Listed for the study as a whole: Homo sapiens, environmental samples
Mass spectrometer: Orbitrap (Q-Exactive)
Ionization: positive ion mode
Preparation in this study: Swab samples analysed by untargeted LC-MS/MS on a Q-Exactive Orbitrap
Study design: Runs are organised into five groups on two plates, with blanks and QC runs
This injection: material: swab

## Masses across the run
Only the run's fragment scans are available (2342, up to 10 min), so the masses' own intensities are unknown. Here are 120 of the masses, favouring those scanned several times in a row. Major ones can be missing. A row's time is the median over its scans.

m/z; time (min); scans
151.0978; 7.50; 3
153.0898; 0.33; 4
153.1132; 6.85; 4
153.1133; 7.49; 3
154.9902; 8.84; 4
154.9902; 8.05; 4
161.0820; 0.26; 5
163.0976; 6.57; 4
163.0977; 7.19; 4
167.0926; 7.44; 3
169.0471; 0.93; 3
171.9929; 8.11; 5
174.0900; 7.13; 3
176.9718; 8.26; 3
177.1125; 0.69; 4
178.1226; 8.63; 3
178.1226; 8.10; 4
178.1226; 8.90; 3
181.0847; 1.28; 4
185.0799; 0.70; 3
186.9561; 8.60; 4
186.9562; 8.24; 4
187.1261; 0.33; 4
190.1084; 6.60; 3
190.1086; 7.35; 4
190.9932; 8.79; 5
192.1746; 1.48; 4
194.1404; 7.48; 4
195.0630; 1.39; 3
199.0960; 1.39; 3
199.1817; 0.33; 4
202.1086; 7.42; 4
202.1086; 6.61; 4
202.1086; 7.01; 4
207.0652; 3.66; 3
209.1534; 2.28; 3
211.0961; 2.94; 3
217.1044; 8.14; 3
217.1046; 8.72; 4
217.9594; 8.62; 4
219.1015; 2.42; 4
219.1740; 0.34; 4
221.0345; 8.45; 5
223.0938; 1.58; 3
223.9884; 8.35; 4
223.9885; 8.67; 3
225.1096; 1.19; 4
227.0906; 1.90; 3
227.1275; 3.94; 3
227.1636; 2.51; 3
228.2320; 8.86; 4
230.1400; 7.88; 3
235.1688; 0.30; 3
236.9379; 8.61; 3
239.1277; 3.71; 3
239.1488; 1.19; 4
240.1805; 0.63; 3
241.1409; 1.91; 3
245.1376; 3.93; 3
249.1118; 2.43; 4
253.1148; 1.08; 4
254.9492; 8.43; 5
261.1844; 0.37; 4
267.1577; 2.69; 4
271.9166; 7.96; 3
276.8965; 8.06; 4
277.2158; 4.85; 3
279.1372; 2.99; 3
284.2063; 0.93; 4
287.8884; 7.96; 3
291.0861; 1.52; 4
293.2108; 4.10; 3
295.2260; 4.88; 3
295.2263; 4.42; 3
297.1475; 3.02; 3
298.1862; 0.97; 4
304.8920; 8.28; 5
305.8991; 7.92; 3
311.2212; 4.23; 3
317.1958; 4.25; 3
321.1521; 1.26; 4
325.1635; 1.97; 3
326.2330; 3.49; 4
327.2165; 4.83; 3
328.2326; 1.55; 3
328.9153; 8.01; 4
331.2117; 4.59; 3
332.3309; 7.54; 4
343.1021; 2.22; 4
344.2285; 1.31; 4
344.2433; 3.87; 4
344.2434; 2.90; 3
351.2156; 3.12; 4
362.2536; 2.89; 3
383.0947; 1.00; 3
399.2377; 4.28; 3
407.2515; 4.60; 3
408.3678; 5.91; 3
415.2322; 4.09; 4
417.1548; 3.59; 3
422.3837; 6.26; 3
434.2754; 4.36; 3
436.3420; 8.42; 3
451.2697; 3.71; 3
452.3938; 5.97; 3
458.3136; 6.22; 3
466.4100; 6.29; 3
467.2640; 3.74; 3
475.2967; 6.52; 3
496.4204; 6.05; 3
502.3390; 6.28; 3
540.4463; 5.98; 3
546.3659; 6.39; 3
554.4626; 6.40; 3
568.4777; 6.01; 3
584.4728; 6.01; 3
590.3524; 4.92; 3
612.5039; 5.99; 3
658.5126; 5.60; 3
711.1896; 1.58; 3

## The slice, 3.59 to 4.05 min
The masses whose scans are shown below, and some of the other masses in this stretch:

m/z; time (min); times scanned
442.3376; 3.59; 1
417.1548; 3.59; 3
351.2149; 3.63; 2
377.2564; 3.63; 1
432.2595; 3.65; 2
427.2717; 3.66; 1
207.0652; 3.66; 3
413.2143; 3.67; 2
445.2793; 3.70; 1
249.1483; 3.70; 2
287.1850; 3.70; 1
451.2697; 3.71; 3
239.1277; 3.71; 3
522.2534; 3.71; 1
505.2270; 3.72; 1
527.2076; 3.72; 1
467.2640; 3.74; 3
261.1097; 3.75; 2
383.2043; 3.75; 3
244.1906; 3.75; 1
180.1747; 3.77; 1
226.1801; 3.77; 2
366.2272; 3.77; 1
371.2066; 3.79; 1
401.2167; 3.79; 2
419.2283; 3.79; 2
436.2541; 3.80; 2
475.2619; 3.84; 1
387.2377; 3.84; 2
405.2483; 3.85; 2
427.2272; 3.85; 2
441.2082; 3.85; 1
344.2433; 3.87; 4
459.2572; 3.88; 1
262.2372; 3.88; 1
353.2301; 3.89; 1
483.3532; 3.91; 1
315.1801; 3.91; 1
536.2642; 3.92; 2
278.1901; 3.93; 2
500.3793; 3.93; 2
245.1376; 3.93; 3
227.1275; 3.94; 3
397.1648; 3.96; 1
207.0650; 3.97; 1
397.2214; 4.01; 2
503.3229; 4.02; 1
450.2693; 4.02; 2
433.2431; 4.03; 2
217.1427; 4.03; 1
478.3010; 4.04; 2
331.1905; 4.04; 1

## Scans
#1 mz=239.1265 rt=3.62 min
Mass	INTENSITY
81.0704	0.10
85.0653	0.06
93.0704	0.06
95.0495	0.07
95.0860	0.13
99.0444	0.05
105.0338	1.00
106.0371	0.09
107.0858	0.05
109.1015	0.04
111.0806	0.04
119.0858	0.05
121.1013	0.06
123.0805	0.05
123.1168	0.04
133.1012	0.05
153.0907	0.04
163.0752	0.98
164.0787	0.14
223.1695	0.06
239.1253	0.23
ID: Ion C13H19O4+, likely [M+H]+ of C13H18O4; structure open. Estimated probability 0.93. Class: Benzene and substituted derivatives.
Peaks:
- 163.0752 C10H11O2+ loss of C3H8O2
- 153.0907 C9H13O2+ loss of C4H6O2
- 123.1168 C9H15+ loss of C4H4O4
- 123.0805 C8H11O+ loss of C5H8O3
- 121.1013 C9H13+ loss of C4H6O4
- 119.0858 C9H11+ loss of C4H8O4
- 111.0806 C7H11O+ loss of C6H8O3
- 109.1015 C8H13+ loss of C5H6O4
- 107.0858 C8H11+ loss of C5H8O4
- 105.0338 C7H5O+ loss of C6H14O3
- 99.0444 C5H7O2+ loss of C8H12O2
- 95.0860 C7H11+ loss of C6H8O4
- 95.0495 C6H7O+ loss of C7H12O3
- 93.0704 C7H9+ loss of C6H10O4
- 85.0653 C5H9O+ loss of C8H10O3
- 81.0704 C6H9+ loss of C7H10O4

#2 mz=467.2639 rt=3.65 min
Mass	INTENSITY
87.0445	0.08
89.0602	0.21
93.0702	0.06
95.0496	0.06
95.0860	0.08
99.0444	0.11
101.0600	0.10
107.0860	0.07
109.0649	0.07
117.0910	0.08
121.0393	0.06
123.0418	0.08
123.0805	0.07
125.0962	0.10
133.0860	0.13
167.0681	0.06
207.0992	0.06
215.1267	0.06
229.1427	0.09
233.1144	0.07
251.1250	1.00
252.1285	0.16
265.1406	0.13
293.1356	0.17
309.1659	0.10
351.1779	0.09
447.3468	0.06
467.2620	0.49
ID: Best ion formula, uncertain: C25H39O8+. This scan alone may not settle the call. Much of the strong signal is not assigned to this ion.

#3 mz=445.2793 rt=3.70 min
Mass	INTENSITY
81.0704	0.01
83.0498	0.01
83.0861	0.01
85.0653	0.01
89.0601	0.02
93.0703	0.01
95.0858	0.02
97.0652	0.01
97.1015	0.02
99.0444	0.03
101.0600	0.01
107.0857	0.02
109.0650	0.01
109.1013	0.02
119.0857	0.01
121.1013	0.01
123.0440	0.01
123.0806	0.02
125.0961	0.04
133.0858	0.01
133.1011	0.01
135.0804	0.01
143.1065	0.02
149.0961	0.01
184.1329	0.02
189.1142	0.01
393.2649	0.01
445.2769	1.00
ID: Formula candidates: C23H41O8+ 0.82. If right, neutral C23H40O8, [M+H]+. Under C23H41O8+: peaks explained: 149.0961 C10H13O+, 143.1065 C8H15O2+, 135.0804 C9H11O+, 123.0806 C8H11O+, 123.0440 C7H7O2+, 121.1013 C9H13+, 119.0857 C9H11+, 109.1013 C8H13+, 109.0650 C7H9O+, 107.0857 C8H11+, 101.0600 C5H9O2+, 99.0444 C5H7O2+, 97.1015 C7H13+, 97.0652 C6H9O+, 95.0858 C7H11+, 93.0703 C7H9+, 89.0601 C4H9O2+, 85.0653 C5H9O+, 83.0861 C6H11+, 83.0498 C5H7O+, 81.0704 C6H9+. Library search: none.

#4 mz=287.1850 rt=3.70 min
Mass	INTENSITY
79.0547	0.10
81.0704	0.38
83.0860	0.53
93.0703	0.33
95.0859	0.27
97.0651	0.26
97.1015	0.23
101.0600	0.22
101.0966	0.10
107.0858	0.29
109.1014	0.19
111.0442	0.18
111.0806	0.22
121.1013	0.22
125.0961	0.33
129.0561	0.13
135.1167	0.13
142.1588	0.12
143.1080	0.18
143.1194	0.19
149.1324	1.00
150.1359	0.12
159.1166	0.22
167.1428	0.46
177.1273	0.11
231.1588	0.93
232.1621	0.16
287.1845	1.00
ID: Ion C15H27O5+, likely [M+H]+ of C15H26O5; structure open. Estimated probability 0.80.
Structure candidates for C15H26O5 [M+H]+, most likely first:
- 12-(oxiran-2-ylmethoxy)-12-oxododecanoic acid, O=C(O)CCCCCCCCCCC(=O)OCC1CO1, p=0.22
- O=C1CCCCCCCCCCC(=O)OC(CO)CO1 (in silico), p=0.04
- something else, p=0.74
Peaks:
- 287.1845 precursor
- 231.1588 C12H23O4+ loss of C3H4O
- 177.1273 C12H17O+
- 167.1428 C11H19O+ loss of C4H8O4
- 159.1166 C12H15+
- 149.1324 C11H17+ loss of C4H10O5
- 135.1167 C10H15+ loss of C5H12O5
- 121.1013 C9H13+ loss of C6H14O5
- 111.0806 C7H11O+ loss of C8H16O4
- 111.0442 C6H7O2+ loss of C9H20O3
- 109.1014 C8H13+ loss of C7H14O5
- 107.0858 C8H11+ loss of C7H16O5
- 101.0966 C6H13O+ loss of C9H14O4
- 101.0600 C5H9O2+ loss of C10H18O3
- 97.1015 C7H13+ loss of C8H14O5
- 97.0651 C6H9O+ loss of C9H18O4
- 95.0859 C7H11+ loss of C8H16O5
- 93.0703 C7H9+ loss of C8H18O5
- 83.0860 C6H11+
- 81.0704 C6H9+
- 79.0547 C6H7+

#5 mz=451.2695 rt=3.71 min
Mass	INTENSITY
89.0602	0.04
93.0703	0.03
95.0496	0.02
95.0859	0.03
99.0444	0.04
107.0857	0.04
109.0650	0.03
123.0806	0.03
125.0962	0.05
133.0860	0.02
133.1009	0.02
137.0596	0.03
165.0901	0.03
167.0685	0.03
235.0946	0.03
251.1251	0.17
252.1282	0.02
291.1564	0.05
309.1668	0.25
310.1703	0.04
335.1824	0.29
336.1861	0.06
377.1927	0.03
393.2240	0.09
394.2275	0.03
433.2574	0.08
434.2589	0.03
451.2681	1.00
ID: By mass alone: 123.0806 C8H11O+, 109.0650 C7H9O+, 107.0857 C8H11+, 99.0444 C5H7O2+, 95.0859 C7H11+, 95.0496 C6H7O+, 93.0703 C7H9+, 89.0602 C4H9O2+. No confident formula. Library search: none.

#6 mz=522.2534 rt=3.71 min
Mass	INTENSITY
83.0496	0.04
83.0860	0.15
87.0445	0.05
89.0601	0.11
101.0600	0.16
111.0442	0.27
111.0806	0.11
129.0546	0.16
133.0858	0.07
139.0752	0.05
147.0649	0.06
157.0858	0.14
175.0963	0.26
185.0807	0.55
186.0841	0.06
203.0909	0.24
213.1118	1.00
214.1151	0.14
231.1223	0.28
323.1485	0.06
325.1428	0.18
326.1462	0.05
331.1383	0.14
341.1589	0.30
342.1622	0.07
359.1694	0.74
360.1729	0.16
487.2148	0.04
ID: Best ion formula, uncertain: C23H40NO12+.
Peaks:
- 359.1694 C17H27O8+ loss of C6H13NO4
- 341.1589 C17H25O7+ loss of C6H15NO5
- 331.1383 C15H23O8+ loss of C8H17NO4
- 231.1223 C11H19O5+
- 213.1118 C11H17O4+
- 203.0909 C9H15O5+
- 185.0807 C9H13O4+
- 175.0963 C8H15O4+
- 157.0858 C8H13O3+
- 147.0649 C6H11O4+
- 139.0752 C8H11O2+
- 129.0546 C6H9O3+
- 111.0806 C7H11O+
- 111.0442 C6H7O2+
- 101.0600 C5H9O2+
- 89.0601 C4H9O2+
- 87.0445 C4H7O2+
- 83.0860 C6H11+
- 83.0496 C5H7O+

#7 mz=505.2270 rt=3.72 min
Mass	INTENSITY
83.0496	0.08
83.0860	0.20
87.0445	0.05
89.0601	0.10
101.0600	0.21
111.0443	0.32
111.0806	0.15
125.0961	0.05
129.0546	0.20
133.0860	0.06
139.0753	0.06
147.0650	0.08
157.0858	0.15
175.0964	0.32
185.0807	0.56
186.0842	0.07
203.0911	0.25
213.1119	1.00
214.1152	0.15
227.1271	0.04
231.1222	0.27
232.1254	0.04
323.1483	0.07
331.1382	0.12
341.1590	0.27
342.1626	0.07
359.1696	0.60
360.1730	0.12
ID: Best ion formula, uncertain: C23H37O12+.
Peaks:
- 359.1696 C17H27O8+ loss of C6H10O4
- 341.1590 C17H25O7+ loss of C6H12O5
- 331.1382 C15H23O8+ loss of C8H14O4
- 323.1483 C17H23O6+ loss of C6H14O6
- 231.1222 C11H19O5+
- 213.1119 C11H17O4+
- 203.0911 C9H15O5+
- 185.0807 C9H13O4+
- 175.0964 C8H15O4+
- 157.0858 C8H13O3+
- 147.0650 C6H11O4+
- 139.0753 C8H11O2+
- 129.0546 C6H9O3+
- 111.0806 C7H11O+
- 111.0443 C6H7O2+
- 101.0600 C5H9O2+
- 89.0601 C4H9O2+
- 87.0445 C4H7O2+
- 83.0860 C6H11+
- 83.0496 C5H7O+

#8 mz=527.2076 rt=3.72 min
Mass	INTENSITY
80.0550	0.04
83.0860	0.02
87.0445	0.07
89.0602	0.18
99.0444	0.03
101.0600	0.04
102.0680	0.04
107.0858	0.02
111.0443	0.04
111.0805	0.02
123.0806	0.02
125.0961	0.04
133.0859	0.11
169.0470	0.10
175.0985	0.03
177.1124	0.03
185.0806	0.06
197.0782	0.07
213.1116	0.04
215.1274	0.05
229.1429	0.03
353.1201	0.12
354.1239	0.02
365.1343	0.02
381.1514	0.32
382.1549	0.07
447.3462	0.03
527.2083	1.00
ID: Best ion formula, uncertain: C23H36NaO12+. Estimated probability 0.77.
Peaks:
- 527.2083 precursor
- 381.1514 C17H26NaO8+ loss of C6H10O4
- 353.1201 C15H22NaO8+ loss of C8H14O4
- 229.1429 C12H21O4+
- 215.1274 C11H19O4+
- 213.1116 C11H17O4+
- 197.0782 C8H14NaO4+
- 185.0806 C9H13O4+
- 177.1124 C8H17O4+
- 169.0470 C6H10NaO4+
- 123.0806 C8H11O+
- 111.0805 C7H11O+
- 111.0443 C6H7O2+
- 107.0858 C8H11+
- 101.0600 C5H9O2+
- 99.0444 C5H7O2+
- 89.0602 C4H9O2+
- 87.0445 C4H7O2+
- 83.0860 C6H11+

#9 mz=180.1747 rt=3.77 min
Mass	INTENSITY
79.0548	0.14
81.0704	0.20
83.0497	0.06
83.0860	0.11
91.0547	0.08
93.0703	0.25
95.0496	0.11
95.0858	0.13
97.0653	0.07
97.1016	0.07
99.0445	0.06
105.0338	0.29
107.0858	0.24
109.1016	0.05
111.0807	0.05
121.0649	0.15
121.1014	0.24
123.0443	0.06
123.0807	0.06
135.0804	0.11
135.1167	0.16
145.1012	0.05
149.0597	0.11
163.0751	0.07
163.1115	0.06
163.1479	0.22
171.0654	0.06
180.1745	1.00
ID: The ion is C12H22N+. May be an in-source fragment. Estimated probability 1.00.
Peaks:
- 180.1745 precursor
- 163.1479 C12H19+ loss of NH3
- 135.1167 C10H15+ loss of C2H7N
- 121.1014 C9H13+ loss of C3H9N
- 109.1016 C8H13+ loss of C4H9N
- 107.0858 C8H11+ loss of C4H11N
- 97.1016 C7H13+ loss of C5H9N
- 95.0858 C7H11+ loss of C5H11N
- 93.0703 C7H9+ loss of C5H13N
- 91.0547 C7H7+
- 83.0860 C6H11+ loss of C6H11N
- 81.0704 C6H9+ loss of C6H13N
- 79.0548 C6H7+ loss of C6H15N

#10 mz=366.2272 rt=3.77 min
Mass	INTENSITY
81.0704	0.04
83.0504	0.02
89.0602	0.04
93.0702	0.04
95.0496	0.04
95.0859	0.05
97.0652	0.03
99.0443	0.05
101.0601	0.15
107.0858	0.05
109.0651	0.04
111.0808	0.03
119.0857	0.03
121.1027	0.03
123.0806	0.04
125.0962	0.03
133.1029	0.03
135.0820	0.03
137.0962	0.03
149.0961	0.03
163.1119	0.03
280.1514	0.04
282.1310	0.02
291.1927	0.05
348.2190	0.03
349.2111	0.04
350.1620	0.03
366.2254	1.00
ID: By mass alone: 163.1119 C11H15O+, 149.0961 C10H13O+, 137.0962 C9H13O+, 123.0806 C8H11O+, 119.0857 C9H11+, 111.0808 C7H11O+, 109.0651 C7H9O+, 107.0858 C8H11+, 101.0601 C5H9O2+, 99.0443 C5H7O2+, 97.0652 C6H9O+, 95.0859 C7H11+, 95.0496 C6H7O+, 93.0702 C7H9+, 89.0602 C4H9O2+, 81.0704 C6H9+. Commonly read as 89.0602 (polyethylene glycol unit), though other structures fit. No confident formula. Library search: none.

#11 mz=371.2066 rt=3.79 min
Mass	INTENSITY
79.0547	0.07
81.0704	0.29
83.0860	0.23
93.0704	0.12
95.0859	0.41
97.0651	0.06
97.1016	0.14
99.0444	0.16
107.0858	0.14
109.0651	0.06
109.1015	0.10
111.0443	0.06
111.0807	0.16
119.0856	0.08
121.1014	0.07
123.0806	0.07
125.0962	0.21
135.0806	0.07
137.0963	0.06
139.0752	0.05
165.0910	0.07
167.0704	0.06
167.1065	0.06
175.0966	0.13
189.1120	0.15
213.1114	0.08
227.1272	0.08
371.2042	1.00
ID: Formula candidates: C19H31O7+ 0.82. Under C19H31O7+: assigned ions: 189.1120 C9H17O4+, 175.0966 C8H15O4+, 167.1065 C10H15O2+, 167.0704 C9H11O3+, 165.0910 C10H13O2+, 139.0752 C8H11O2+, 137.0963 C9H13O+, 135.0806 C9H11O+, 123.0806 C8H11O+, 121.1014 C9H13+, 119.0856 C9H11+, 111.0807 C7H11O+, 111.0443 C6H7O2+, 109.1015 C8H13+, 109.0651 C7H9O+, 107.0858 C8H11+, 99.0444 C5H7O2+, 97.1016 C7H13+, 97.0651 C6H9O+, 95.0859 C7H11+, 93.0704 C7H9+, 83.0860 C6H11+, 81.0704 C6H9+, 79.0547 C6H7+. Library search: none.

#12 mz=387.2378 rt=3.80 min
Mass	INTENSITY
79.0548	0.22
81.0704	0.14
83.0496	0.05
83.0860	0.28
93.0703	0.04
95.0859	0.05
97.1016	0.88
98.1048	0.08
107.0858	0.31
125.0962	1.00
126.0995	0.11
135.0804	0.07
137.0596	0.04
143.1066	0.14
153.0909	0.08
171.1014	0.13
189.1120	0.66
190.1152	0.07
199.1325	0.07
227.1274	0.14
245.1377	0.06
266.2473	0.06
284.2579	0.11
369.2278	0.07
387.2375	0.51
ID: The ion is C20H35O7+. Estimated probability 0.97.
Peaks:
- 387.2375 precursor
- 369.2278 C20H33O6+ loss of H2O
- 245.1377 C12H21O5+ loss of C8H14O2
- 227.1274 C12H19O4+ loss of C8H16O3
- 199.1325 C11H19O3+ loss of C9H16O4
- 189.1120 C9H17O4+ loss of C11H18O3
- 171.1014 C9H15O3+
- 153.0909 C9H13O2+
- 143.1066 C8H15O2+
- 137.0596 C8H9O2+
- 135.0804 C9H11O+
- 107.0858 C8H11+
- 97.1016 C7H13+
- 95.0859 C7H11+
- 93.0703 C7H9+
- 83.0860 C6H11+
- 83.0496 C5H7O+
- 81.0704 C6H9+
- 79.0548 C6H7+

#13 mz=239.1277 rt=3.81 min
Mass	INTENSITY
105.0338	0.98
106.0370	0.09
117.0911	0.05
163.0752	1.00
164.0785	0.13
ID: Ion C13H19O4+, likely [M+H]+ of C13H18O4; structure open. Estimated probability 0.97.
Peaks:
- 163.0752 C10H11O2+ loss of C3H8O2
- 117.0911 C6H13O2+ loss of C7H6O2
- 105.0338 C7H5O+ loss of C6H14O3

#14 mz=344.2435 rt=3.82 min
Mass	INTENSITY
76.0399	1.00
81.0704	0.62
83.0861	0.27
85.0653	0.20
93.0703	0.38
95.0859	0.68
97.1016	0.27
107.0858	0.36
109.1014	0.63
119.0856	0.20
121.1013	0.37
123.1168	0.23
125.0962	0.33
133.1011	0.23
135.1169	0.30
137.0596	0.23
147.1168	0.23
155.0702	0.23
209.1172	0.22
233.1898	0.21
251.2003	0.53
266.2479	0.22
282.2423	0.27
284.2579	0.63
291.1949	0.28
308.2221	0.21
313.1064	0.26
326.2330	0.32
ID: Ion C18H34NO5+, likely [M+H]+ of C18H33NO5; structure open. Estimated probability 0.95. Class: Carboxylic acids and derivatives.
Structure candidates for C18H33NO5 [M+H]+, most likely first:
- O=C(O)CNC(=O)CCCCCCCCC(=O)CCCCCCO (in silico), p=0.09
- 16-(carboxymethylamino)-16-oxohexadecanoic acid, O=C(O)CCCCCCCCCCCCCCC(=O)NCC(=O)O (in silico), p=0.03
- something else, p=0.88
Peaks:
- 326.2330 C18H32NO4+ loss of H2O
- 308.2221 C18H30NO3+ loss of 2 H2O
- 291.1949 C18H27O3+ loss of 2 H2O + NH3
- 282.2423 C17H32NO2+ loss of CH2O3
- 266.2479 C17H32NO+ loss of CH2O4
- 251.2003 C16H27O2+ loss of C2H7NO3
- 233.1898 C16H25O+
- 155.0702 C8H11O3+ loss of C10H23NO2
- 147.1168 C11H15+
- 137.0596 C8H9O2+
- 135.1169 C10H15+
- 123.1168 C9H15+
- 121.1013 C9H13+
- 119.0856 C9H11+
- 109.1014 C8H13+
- 107.0858 C8H11+
- 97.1016 C7H13+
- 95.0859 C7H11+
- 93.0703 C7H9+
- 85.0653 C5H9O+
- 83.0861 C6H11+
- 81.0704 C6H9+
- 76.0399 C2H6NO2+

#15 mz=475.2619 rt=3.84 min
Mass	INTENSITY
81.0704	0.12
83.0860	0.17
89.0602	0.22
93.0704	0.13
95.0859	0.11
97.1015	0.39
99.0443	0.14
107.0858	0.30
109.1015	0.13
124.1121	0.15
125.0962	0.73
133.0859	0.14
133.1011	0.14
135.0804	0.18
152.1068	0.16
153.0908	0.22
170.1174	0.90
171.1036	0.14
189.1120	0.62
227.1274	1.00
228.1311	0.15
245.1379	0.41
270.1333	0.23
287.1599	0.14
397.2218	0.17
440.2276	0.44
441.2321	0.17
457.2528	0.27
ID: Precursor loses H2O to 457.2528. By mass alone: 135.0804 C9H11O+, 124.1121 C8H14N+, 109.1015 C8H13+, 107.0858 C8H11+, 99.0443 C5H7O2+, 97.1015 C7H13+, 95.0859 C7H11+, 93.0704 C7H9+, 89.0602 C4H9O2+, 83.0860 C6H11+, 81.0704 C6H9+. Commonly read as 89.0602 (polyethylene glycol unit), though other structures fit. No confident formula. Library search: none.

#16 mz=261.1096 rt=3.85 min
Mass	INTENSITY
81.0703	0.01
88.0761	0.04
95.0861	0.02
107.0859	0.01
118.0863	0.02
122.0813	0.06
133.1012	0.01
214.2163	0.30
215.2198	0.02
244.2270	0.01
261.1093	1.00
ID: This mass peaks at the same time as that of scan 1, and the two masses fit one molecule, C13H18O4, as [M+H]+ there and [M+Na]+ here. So this ion is probably C13H18NaO4+.

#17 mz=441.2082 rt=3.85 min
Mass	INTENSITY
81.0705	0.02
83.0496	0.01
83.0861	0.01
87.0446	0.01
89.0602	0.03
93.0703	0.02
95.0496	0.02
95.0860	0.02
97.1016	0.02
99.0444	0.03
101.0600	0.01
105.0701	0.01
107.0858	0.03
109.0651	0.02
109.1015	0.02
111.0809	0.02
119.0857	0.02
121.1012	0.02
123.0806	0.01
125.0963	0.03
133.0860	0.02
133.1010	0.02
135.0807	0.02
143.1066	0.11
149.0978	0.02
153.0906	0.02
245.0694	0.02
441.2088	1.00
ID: Best ion formula, uncertain: C20H34NaO9+.
Peaks:
- 441.2088 precursor
- 153.0906 C9H13O2+
- 143.1066 C8H15O2+
- 135.0807 C9H11O+
- 123.0806 C8H11O+
- 121.1012 C9H13+
- 119.0857 C9H11+
- 111.0809 C7H11O+
- 109.1015 C8H13+
- 109.0651 C7H9O+
- 107.0858 C8H11+
- 105.0701 C8H9+
- 101.0600 C5H9O2+
- 99.0444 C5H7O2+
- 97.1016 C7H13+
- 95.0860 C7H11+
- 95.0496 C6H7O+
- 93.0703 C7H9+
- 89.0602 C4H9O2+
- 87.0446 C4H7O2+
- 83.0861 C6H11+
- 83.0496 C5H7O+
- 81.0705 C6H9+

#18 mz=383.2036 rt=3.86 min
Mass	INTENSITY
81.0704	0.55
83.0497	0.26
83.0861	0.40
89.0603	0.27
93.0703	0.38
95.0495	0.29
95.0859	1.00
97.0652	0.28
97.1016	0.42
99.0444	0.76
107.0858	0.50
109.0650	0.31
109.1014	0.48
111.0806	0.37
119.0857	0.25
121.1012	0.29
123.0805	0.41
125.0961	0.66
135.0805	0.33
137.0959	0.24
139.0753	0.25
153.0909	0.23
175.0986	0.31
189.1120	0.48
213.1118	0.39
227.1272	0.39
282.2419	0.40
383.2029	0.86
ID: [M+Na]+ of C18H32O7; best candidate, uncertain: Tributyl citrate, CCCCOC(=O)CC(O)(CC(=O)OCCCC)C(=O)OCCCC. The call may need more than this one scan. Estimated probability 0.51.
Structure candidates for C18H32O7 [M+Na]+, most likely first:
- Tributyl citrate, CCCCOC(=O)CC(O)(CC(=O)OCCCC)C(=O)OCCCC, p=0.51
- something else, p=0.49
Peaks:
- 383.2029 precursor
- 227.1272 C12H19O4+ loss of C6H13NaO3
- 213.1118 C11H17O4+ loss of C7H15NaO3
- 189.1120 C9H17O4+ loss of C9H15NaO3
- 153.0909 C9H13O2+
- 139.0753 C8H11O2+
- 137.0959 C9H13O+
- 135.0805 C9H11O+
- 123.0805 C8H11O+
- 121.1012 C9H13+
- 119.0857 C9H11+
- 111.0806 C7H11O+
- 109.1014 C8H13+
- 109.0650 C7H9O+
- 107.0858 C8H11+
- 99.0444 C5H7O2+
- 97.1016 C7H13+
- 97.0652 C6H9O+
- 95.0859 C7H11+
- 95.0495 C6H7O+
- 93.0703 C7H9+
- 89.0603 C4H9O2+
- 83.0861 C6H11+
- 83.0497 C5H7O+
- 81.0704 C6H9+

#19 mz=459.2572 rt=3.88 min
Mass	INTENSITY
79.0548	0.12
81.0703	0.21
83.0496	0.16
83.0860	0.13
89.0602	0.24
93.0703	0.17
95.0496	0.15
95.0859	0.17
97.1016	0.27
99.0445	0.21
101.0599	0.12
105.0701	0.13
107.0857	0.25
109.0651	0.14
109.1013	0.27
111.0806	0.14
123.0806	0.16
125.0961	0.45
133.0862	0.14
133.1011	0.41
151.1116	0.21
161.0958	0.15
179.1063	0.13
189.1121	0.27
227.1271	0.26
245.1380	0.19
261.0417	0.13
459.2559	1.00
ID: By mass alone: 123.0806 C8H11O+, 111.0806 C7H11O+, 109.1013 C8H13+, 109.0651 C7H9O+, 107.0857 C8H11+, 105.0701 C8H9+, 101.0599 C5H9O2+, 99.0445 C5H7O2+, 97.1016 C7H13+, 95.0859 C7H11+, 95.0496 C6H7O+, 93.0703 C7H9+, 89.0602 C4H9O2+, 83.0860 C6H11+, 83.0496 C5H7O+, 81.0703 C6H9+, 79.0548 C6H7+. Commonly read as 89.0602 (polyethylene glycol unit), though other structures fit. No confident formula. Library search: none.

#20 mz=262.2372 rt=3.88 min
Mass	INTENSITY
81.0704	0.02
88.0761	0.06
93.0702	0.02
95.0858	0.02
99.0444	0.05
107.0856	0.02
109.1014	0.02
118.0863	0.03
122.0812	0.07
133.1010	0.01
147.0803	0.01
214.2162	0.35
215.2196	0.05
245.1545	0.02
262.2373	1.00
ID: Ion C14H32NO3+, likely [M+H]+ of C14H31NO3; structure open. Estimated probability 0.75.
Structure candidates for C14H31NO3 [M+H]+, most likely first:
- N,N-bis(2-hydroxyethyl)decan-1-amine oxide, CCCCCCCCCC[N+]([O-])(CCO)CCO, p=0.34
- something else, p=0.66
Peaks:
- 262.2373 precursor
- 214.2162 C13H28NO+ loss of CH4O2
- 122.0812 C4H12NO3+ loss of C10H20
- 118.0863 C5H12NO2+ loss of C9H20O
- 109.1014 C8H13+
- 107.0856 C8H11+
- 99.0444 C5H7O2+
- 95.0858 C7H11+
- 93.0702 C7H9+
- 88.0761 C4H10NO+ loss of C10H22O2
- 81.0704 C6H9+

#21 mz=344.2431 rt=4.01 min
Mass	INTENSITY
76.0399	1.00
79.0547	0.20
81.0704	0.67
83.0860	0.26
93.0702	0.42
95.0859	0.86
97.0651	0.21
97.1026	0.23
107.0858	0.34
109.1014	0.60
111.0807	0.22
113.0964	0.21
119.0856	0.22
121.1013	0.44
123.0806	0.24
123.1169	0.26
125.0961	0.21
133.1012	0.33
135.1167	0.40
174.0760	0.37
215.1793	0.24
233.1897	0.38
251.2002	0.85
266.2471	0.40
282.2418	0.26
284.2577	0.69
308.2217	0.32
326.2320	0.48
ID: Ion C18H34NO5+, likely [M+H]+ of C18H33NO5; structure open. Estimated probability 0.77.
Peaks:
- 326.2320 C18H32NO4+ loss of H2O
- 308.2217 C18H30NO3+ loss of 2 H2O
- 251.2002 C16H27O2+ loss of C2H7NO3
- 233.1897 C16H25O+
- 215.1793 C16H23+
- 174.0760 C7H12NO4+ loss of C11H22O
- 135.1167 C10H15+
- 123.1169 C9H15+
- 123.0806 C8H11O+
- 121.1013 C9H13+
- 119.0856 C9H11+
- 113.0964 C7H13O+
- 111.0807 C7H11O+
- 109.1014 C8H13+
- 107.0858 C8H11+
- 97.0651 C6H9O+
- 95.0859 C7H11+
- 93.0702 C7H9+
- 83.0860 C6H11+
- 81.0704 C6H9+
- 79.0547 C6H7+
- 76.0399 C2H6NO2+

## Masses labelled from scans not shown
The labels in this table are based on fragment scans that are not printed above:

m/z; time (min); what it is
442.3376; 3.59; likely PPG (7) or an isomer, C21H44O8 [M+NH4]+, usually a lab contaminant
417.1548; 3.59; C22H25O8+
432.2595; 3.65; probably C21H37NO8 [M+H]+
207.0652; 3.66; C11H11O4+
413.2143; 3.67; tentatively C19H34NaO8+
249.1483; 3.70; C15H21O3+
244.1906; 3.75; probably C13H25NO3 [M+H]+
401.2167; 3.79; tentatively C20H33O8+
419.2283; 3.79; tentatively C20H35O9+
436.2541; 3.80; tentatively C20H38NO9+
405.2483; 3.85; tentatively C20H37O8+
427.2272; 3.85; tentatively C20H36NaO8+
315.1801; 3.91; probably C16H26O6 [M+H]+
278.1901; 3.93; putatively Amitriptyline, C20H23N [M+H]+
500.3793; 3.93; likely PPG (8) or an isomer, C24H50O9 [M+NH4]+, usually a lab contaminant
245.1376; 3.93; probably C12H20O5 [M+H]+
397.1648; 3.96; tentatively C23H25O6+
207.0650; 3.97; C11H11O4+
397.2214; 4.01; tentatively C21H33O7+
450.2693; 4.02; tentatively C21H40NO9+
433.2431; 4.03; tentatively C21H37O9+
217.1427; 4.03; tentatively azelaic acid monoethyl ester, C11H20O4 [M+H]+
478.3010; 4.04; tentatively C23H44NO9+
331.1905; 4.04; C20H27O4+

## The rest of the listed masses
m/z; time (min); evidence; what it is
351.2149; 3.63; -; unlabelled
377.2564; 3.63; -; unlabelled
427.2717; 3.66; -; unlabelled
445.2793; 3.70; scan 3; unlabelled
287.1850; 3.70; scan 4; probably C15H26O5 [M+H]+
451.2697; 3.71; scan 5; unlabelled
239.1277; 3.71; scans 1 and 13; probably C13H18O4 [M+H]+
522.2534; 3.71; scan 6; tentatively C23H40NO12+
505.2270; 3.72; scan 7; tentatively C23H37O12+
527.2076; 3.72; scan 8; tentatively C23H36NaO12+
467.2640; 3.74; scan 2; tentatively C25H39O8+ (the spectrum may be mixed)
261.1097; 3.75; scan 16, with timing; probably [M+Na]+ of the molecule that gives 239.1277 (C13H18O4)
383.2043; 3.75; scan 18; tentatively Tributyl citrate, C18H32O7 [M+Na]+, usually a lab contaminant
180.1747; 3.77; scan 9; C12H22N+
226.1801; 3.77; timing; probably [M+H-H2O]+ of the molecule that gives 244.1906 (C13H25NO3)
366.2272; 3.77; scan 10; unlabelled
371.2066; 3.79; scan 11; unlabelled
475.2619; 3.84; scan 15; unlabelled
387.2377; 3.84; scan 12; C20H35O7+
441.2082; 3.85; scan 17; tentatively C20H34NaO9+
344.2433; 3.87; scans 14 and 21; probably C18H33NO5 [M+H]+
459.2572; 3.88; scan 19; unlabelled
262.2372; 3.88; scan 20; probably C14H31NO3 [M+H]+
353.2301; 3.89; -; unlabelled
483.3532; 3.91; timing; probably [M+H]+ of the molecule that gives 500.3793 (likely PPG (8) or an isomer), usually a lab contaminant
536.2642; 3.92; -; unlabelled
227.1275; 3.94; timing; probably [M+H-H2O]+ of the molecule that gives 245.1376 (C12H20O5)
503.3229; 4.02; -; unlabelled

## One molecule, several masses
- At 3.71 min, 2 masses probably come from one molecule, C13H18O4: 239.1277 [M+H]+ and 261.1097 [M+Na]+.
- At 3.75 min, 2 masses probably come from one molecule, C13H25NO3: 244.1906 [M+H]+ and 226.1801 [M+H-H2O]+.
- At 3.93 min, 2 masses probably come from one molecule, likely PPG (8) or an isomer (C24H50O9), usually a lab contaminant: 500.3793 [M+NH4]+ and 483.3532 [M+H]+.
- At 3.93 min, 2 masses probably come from one molecule, C12H20O5: 245.1376 [M+H]+ and 227.1275 [M+H-H2O]+.